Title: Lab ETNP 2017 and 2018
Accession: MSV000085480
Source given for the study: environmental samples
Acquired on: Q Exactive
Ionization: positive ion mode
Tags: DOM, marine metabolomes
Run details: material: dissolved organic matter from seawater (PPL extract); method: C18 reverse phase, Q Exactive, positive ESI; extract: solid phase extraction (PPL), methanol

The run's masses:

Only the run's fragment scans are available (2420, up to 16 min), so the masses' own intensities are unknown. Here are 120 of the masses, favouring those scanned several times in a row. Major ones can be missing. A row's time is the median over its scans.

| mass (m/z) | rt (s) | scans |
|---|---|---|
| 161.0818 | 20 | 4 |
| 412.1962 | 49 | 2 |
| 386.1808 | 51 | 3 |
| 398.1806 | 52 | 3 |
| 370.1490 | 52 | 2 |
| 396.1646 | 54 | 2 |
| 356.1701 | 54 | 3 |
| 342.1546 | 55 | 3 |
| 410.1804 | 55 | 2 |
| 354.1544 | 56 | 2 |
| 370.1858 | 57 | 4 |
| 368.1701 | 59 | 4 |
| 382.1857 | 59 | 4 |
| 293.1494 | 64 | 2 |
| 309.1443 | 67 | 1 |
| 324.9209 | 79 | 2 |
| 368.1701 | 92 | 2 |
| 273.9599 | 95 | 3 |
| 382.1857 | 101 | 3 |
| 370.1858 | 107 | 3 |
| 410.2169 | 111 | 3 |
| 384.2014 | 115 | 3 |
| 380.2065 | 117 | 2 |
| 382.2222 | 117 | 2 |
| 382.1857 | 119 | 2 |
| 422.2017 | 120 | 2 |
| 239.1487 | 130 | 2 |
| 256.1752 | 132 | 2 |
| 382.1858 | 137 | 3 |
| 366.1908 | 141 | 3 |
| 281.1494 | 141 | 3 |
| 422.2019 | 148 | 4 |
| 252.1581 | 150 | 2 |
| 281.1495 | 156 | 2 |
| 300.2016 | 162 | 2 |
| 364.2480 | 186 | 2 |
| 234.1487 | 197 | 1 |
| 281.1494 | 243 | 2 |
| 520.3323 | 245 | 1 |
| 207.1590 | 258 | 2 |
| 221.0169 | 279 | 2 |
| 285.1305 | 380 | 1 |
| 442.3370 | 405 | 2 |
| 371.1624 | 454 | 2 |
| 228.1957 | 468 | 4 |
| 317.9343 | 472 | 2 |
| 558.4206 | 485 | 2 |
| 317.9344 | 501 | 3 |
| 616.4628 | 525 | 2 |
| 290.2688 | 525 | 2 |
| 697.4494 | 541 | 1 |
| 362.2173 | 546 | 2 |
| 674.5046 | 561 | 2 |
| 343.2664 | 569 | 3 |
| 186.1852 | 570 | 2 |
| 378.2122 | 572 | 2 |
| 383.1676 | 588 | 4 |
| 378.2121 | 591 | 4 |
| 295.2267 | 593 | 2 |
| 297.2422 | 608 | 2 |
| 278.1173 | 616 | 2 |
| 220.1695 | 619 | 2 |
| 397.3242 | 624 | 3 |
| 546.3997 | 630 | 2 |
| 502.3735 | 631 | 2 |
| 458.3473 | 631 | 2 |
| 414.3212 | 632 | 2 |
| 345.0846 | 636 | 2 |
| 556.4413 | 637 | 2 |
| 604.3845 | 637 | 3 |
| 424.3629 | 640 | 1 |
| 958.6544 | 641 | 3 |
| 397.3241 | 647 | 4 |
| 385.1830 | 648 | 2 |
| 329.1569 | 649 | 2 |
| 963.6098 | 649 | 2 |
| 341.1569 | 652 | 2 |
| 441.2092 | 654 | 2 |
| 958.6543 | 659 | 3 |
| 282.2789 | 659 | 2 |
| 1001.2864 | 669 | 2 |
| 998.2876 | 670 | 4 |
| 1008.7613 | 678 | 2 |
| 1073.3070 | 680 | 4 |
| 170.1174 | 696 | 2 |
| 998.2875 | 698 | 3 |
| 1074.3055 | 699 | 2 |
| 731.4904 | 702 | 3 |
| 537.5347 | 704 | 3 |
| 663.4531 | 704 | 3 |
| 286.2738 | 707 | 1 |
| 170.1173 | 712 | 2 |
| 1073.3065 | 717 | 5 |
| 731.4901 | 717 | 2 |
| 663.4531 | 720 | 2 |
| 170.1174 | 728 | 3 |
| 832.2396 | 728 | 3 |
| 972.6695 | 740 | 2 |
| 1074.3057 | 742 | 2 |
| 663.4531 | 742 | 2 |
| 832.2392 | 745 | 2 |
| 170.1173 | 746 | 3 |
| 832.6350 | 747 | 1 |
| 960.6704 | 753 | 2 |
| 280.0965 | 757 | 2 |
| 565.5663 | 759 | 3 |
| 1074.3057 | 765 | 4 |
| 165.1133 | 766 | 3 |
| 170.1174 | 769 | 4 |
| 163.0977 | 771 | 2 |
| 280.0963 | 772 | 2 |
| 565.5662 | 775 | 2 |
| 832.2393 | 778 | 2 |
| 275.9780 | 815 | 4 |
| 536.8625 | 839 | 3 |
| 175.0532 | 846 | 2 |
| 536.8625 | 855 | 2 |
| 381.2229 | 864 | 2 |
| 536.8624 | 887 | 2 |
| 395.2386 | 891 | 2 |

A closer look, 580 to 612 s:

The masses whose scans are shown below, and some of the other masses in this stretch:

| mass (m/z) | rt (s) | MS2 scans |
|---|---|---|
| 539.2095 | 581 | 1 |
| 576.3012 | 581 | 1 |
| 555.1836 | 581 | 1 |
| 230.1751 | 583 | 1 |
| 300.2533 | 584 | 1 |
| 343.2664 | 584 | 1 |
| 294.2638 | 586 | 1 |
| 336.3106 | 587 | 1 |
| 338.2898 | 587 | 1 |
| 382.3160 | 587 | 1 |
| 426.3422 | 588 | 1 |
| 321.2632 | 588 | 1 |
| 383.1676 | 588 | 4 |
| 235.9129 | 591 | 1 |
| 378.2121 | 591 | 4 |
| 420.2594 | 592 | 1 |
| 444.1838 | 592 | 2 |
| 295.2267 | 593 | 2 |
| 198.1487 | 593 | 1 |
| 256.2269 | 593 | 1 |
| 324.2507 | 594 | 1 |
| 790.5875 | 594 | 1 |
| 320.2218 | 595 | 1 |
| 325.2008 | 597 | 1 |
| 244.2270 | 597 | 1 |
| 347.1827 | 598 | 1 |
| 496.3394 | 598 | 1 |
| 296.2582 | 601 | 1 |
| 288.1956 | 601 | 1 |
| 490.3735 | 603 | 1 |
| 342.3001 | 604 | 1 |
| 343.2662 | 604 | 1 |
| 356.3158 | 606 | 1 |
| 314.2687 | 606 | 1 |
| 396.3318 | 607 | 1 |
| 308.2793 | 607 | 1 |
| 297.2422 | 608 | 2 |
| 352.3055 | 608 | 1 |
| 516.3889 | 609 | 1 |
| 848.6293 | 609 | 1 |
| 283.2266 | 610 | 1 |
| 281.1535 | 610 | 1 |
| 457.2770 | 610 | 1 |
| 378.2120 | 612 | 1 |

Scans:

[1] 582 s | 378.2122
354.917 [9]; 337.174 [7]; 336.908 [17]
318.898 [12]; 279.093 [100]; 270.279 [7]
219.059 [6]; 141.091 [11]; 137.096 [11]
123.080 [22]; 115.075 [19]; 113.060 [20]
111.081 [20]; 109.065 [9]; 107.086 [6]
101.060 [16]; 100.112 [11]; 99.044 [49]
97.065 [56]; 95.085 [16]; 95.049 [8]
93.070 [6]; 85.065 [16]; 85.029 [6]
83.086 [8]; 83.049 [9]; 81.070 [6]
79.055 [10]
Fragment formulas: 99.044 C5H7O2+, 97.065 C6H9O+. C17H32NO8+; most likely C17H28O8 as [M+NH4]+. No structure assigned. Confidence 0.79.

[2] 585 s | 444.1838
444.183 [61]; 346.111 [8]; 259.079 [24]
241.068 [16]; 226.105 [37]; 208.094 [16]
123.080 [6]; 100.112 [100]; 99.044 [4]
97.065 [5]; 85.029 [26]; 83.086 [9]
Low-mass fragments fit 123.080 C8H11O+, 100.112 C6H14N+, 85.029 C4H5O2+, 83.086 C6H11+. Formula candidates: C18H31NNaO10+, score 0.20.

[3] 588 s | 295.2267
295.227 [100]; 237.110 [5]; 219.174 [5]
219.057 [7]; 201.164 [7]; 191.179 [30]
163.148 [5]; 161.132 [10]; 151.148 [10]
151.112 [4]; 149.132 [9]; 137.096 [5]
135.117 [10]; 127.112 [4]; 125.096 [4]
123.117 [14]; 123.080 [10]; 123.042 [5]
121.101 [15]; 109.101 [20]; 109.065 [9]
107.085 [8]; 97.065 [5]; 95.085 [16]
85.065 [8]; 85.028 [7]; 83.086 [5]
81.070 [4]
Ion formula C18H31O3+; adduct and structure open. Confidence 1.00.

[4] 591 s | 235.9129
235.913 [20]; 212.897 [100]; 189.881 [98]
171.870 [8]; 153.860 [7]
Reads as inorganic or metal-containing ion. Confidence 0.80.

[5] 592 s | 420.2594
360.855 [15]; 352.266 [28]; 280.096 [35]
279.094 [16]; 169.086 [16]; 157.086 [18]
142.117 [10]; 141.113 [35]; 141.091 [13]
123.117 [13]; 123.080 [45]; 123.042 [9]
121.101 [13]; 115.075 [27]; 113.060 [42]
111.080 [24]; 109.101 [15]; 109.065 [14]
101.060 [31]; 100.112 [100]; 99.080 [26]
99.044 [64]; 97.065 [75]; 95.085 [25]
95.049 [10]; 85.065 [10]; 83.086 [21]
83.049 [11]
Peaks explained: 99.044 C5H7O2+, 97.065 C6H9O+. Best ion formula, uncertain: C20H38NO8+. Confidence 0.79.

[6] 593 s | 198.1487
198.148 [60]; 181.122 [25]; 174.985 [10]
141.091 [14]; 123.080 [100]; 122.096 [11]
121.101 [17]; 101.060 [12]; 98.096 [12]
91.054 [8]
Fragments: 181.122 C11H17O2+, 123.080 C8H11O+, 121.101 C9H13+. Ion formula C11H20NO2+; adduct and structure open. Confidence 1.00.

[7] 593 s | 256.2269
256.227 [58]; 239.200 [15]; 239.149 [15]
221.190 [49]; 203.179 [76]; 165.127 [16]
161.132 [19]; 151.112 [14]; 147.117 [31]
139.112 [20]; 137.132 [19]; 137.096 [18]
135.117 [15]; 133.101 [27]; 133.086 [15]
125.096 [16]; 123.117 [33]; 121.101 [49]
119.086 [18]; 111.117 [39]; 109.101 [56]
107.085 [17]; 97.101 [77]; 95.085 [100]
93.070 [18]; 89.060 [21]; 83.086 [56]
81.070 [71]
Ion formula C15H30NO2+; adduct and structure open. Confidence 0.99.

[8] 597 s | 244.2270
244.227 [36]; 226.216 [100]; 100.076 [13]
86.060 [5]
Fragments: 226.216 C14H28NO+, 100.076 C5H10NO+, 86.060 C4H8NO+. C14H30NO2+; most likely C14H29NO2 as [M+H]+. No structure assigned. Confidence 0.95.

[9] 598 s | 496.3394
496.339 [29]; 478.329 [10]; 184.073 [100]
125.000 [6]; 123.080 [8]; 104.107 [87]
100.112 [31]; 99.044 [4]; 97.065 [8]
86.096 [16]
[M+H]+ of LPC 16:0, C24H50NO7P (rule-based lipid annotation).

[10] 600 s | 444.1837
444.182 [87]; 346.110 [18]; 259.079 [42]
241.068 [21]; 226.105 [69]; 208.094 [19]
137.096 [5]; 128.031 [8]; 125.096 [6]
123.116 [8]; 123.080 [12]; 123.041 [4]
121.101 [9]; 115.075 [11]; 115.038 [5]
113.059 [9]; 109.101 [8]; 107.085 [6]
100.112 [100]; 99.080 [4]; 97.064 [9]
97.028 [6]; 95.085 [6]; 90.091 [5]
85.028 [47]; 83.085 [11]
Low-mass fragments fit 123.080 C8H11O+, 115.075 C6H11O2+, 100.112 C6H14N+, 85.028 C4H5O2+, 83.085 C6H11+. Formula candidates: C18H31NNaO10+, score 0.22.

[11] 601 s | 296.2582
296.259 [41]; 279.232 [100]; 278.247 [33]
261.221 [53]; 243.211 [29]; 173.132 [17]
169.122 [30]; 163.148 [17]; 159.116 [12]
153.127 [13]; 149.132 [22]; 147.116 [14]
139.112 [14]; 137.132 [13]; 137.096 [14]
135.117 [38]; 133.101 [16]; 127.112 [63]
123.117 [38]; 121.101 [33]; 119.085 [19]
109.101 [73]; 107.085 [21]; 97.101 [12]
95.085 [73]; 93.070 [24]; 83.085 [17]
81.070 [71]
Peaks explained: 279.232 C18H31O2+, 261.221 C18H29O+, 127.112 C8H15O+, 109.101 C8H13+, 95.085 C7H11+, 81.070 C6H9+. Ion formula C18H34NO2+; adduct and structure open. Confidence 1.00. Class: Fatty Acyls.

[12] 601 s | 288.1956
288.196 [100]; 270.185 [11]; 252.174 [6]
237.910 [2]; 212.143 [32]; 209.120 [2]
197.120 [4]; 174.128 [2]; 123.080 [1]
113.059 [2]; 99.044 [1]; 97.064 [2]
Peaks explained: 270.185 C18H24NO+, 212.143 C15H18N+. Ion formula C18H26NO2+; adduct and structure open. Confidence 1.00.

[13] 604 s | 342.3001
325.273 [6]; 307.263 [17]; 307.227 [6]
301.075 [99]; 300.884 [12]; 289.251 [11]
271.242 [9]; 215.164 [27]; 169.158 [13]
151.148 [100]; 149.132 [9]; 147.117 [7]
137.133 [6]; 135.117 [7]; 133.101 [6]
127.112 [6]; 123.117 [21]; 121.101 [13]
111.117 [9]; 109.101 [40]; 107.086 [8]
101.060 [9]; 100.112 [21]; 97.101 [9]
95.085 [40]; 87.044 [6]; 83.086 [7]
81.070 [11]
Ion formula C20H40NO3+; adduct and structure open. Confidence 1.00.

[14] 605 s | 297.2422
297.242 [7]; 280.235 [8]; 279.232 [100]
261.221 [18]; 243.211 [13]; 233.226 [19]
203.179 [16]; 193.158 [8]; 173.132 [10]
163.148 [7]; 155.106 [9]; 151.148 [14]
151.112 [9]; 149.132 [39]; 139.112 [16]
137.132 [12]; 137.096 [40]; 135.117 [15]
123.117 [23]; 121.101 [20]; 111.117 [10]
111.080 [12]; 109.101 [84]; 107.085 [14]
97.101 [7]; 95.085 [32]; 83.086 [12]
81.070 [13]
Assigned ions: 279.232 C18H31O2+, 149.132 C11H17+, 137.096 C9H13O+, 123.117 C9H15+, 109.101 C8H13+, 95.085 C7H11+. Ion formula C18H33O3+; adduct and structure open. Confidence 1.00.

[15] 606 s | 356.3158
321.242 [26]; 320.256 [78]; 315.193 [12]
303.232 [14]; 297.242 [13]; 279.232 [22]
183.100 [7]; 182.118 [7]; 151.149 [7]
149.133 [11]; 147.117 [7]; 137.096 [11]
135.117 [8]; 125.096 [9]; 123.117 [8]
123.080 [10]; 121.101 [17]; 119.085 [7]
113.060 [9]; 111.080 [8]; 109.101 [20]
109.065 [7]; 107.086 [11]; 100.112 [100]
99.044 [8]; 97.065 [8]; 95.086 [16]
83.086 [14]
Mass differences fit C3H9N to 297.242. C21H42NO3+; most likely C21H41NO3 as [M+H]+. No structure assigned. Confidence 0.75.

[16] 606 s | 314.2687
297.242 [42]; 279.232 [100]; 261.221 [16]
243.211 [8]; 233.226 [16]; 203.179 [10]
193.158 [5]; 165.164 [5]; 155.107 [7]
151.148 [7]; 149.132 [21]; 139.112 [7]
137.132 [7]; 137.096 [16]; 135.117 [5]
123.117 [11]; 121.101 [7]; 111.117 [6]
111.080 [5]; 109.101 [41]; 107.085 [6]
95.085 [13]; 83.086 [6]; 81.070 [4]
Fragments: 297.242 C18H33O3+, 279.232 C18H31O2+. Ion formula C18H36NO3+; adduct and structure open. Confidence 1.00.

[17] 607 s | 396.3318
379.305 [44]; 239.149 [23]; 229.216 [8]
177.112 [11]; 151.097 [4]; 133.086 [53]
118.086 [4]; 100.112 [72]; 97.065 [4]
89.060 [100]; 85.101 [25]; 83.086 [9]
Assigned ions: 379.305 C20H43O6+, 133.086 C6H13O3+, 89.060 C4H9O2+, 85.101 C6H13+. Ion formula C20H46NO6+; adduct and structure open. Confidence 1.00.

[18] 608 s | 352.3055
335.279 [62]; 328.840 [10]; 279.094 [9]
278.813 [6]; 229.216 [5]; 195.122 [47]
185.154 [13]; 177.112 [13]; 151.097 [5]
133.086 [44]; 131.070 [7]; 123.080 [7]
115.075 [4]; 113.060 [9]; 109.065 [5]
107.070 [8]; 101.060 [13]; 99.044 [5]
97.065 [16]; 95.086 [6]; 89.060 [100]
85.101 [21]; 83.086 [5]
Fragment formulas: 335.279 C18H39O5+, 195.122 C8H19O5+, 185.154 C11H21O2+, 101.060 C5H9O2+, 97.065 C6H9O+, 85.101 C6H13+. C18H42NO5+; most likely C18H38O5 as [M+NH4]+. No structure assigned. Confidence 0.95.
Chance of each structure for C18H38O5 [M+NH4]+:
- 2-[2-[2-(2-decoxyethoxy)ethoxy]ethoxy]ethanol, CCCCCCCCCCOCCOCCOCCOCCO: 37%
- 2-[2-[2-[2-(8-methylnonoxy)ethoxy]ethoxy]ethoxy]ethanol, CC(C)CCCCCCCOCCOCCOCCOCCO: 5%
- something else: 58%

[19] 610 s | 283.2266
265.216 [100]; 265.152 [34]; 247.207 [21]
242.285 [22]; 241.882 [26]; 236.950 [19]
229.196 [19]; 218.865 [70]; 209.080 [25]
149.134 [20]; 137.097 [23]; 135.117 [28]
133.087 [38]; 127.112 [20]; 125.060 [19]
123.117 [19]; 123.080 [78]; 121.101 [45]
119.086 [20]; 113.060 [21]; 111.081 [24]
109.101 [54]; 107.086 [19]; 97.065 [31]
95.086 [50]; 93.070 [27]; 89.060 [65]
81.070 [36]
C17H31O3+; most likely C17H30O3 as [M+H]+. No structure assigned. Confidence 0.92.

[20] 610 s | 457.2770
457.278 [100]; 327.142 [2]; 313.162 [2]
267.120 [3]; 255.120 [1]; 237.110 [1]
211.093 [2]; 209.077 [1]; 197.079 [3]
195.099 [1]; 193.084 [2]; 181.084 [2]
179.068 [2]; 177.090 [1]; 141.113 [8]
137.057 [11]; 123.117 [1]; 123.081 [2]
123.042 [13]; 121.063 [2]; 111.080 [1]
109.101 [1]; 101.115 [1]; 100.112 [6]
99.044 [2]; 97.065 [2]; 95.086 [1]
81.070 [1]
Tentatively Bis[2-(2-butoxyethoxy)ethyl] hexandioate, CCCCOCCOCCOC(=O)CCCCC(=O)OCCOCCOCCCC (C22H42O8, [M+Na]+). This ion alone may not settle the call. Confidence 0.56.

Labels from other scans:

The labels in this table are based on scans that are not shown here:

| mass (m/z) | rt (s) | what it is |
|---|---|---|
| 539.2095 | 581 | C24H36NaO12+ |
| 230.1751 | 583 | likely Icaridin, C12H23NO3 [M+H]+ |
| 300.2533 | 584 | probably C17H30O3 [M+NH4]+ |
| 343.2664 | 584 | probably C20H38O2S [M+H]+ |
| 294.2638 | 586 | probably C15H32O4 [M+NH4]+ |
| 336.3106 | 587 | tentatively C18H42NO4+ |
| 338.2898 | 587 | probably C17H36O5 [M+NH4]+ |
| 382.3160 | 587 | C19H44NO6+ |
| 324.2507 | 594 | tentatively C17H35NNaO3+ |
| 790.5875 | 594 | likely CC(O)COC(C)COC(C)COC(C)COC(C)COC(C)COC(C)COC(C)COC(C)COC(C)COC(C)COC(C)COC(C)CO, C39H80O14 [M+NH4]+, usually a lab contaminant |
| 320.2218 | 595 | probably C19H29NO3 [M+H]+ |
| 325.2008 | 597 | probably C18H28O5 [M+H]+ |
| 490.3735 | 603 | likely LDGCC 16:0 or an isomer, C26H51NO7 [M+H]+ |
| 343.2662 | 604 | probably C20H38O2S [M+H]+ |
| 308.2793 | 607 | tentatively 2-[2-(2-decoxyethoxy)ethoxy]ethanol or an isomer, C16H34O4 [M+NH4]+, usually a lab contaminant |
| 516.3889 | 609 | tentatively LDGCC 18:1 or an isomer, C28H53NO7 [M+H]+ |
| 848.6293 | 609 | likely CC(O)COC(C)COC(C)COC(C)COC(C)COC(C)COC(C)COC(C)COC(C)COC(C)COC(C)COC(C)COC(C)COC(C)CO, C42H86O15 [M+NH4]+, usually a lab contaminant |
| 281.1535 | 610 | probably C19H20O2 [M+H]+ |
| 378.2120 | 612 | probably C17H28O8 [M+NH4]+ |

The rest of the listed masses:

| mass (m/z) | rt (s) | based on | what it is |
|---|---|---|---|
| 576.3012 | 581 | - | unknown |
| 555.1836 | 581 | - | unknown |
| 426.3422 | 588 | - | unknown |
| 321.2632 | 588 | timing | probably [M+H]+ of the molecule that gives 338.2898 (C17H36O5) |
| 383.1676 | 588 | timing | probably [M+Na]+ of the molecule that gives 378.2121 (C17H28O8) |
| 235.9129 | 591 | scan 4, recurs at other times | probably an inorganic or metal-containing ion (perhaps background, or a peak's tail) |
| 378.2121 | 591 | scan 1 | probably C17H28O8 [M+NH4]+ |
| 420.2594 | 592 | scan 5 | tentatively C20H38NO8+ |
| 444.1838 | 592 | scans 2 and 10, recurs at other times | unknown (perhaps background, or a peak's tail) |
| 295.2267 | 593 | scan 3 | C18H31O3+ |
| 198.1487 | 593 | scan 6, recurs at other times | C11H20NO2+ (perhaps background, or a peak's tail) |
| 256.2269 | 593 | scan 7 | C15H30NO2+ |
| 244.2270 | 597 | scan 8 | probably C14H29NO2 [M+H]+ |
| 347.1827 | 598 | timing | probably [M+Na]+ of the molecule that gives 325.2008 (C18H28O5) |
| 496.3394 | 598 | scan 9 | LPC 16:0, C24H50NO7P [M+H]+ |
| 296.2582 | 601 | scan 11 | C18H34NO2+ |
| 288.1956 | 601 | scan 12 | C18H26NO2+ |
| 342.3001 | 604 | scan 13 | C20H40NO3+ |
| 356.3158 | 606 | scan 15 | probably C21H41NO3 [M+H]+ |
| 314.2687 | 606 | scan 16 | C18H36NO3+ |
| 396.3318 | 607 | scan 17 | C20H46NO6+ |
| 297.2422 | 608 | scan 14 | C18H33O3+ |
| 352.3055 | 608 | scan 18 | probably C18H38O5 [M+NH4]+ |
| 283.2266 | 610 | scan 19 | probably C17H30O3 [M+H]+ |
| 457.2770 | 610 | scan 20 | tentatively Bis[2-(2-butoxyethoxy)ethyl] hexandioate, C22H42O8 [M+Na]+, usually a lab contaminant |

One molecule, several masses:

- At 587 s, 2 masses probably come from one molecule, C17H36O5: 338.2898 [M+NH4]+ and 321.2632 [M+H]+.
- At 591 s, 2 masses probably come from one molecule, C17H28O8: 378.2121 [M+NH4]+ and 383.1676 [M+Na]+.
- At 597 s, 2 masses probably come from one molecule, C18H28O5: 325.2008 [M+H]+ and 347.1827 [M+Na]+.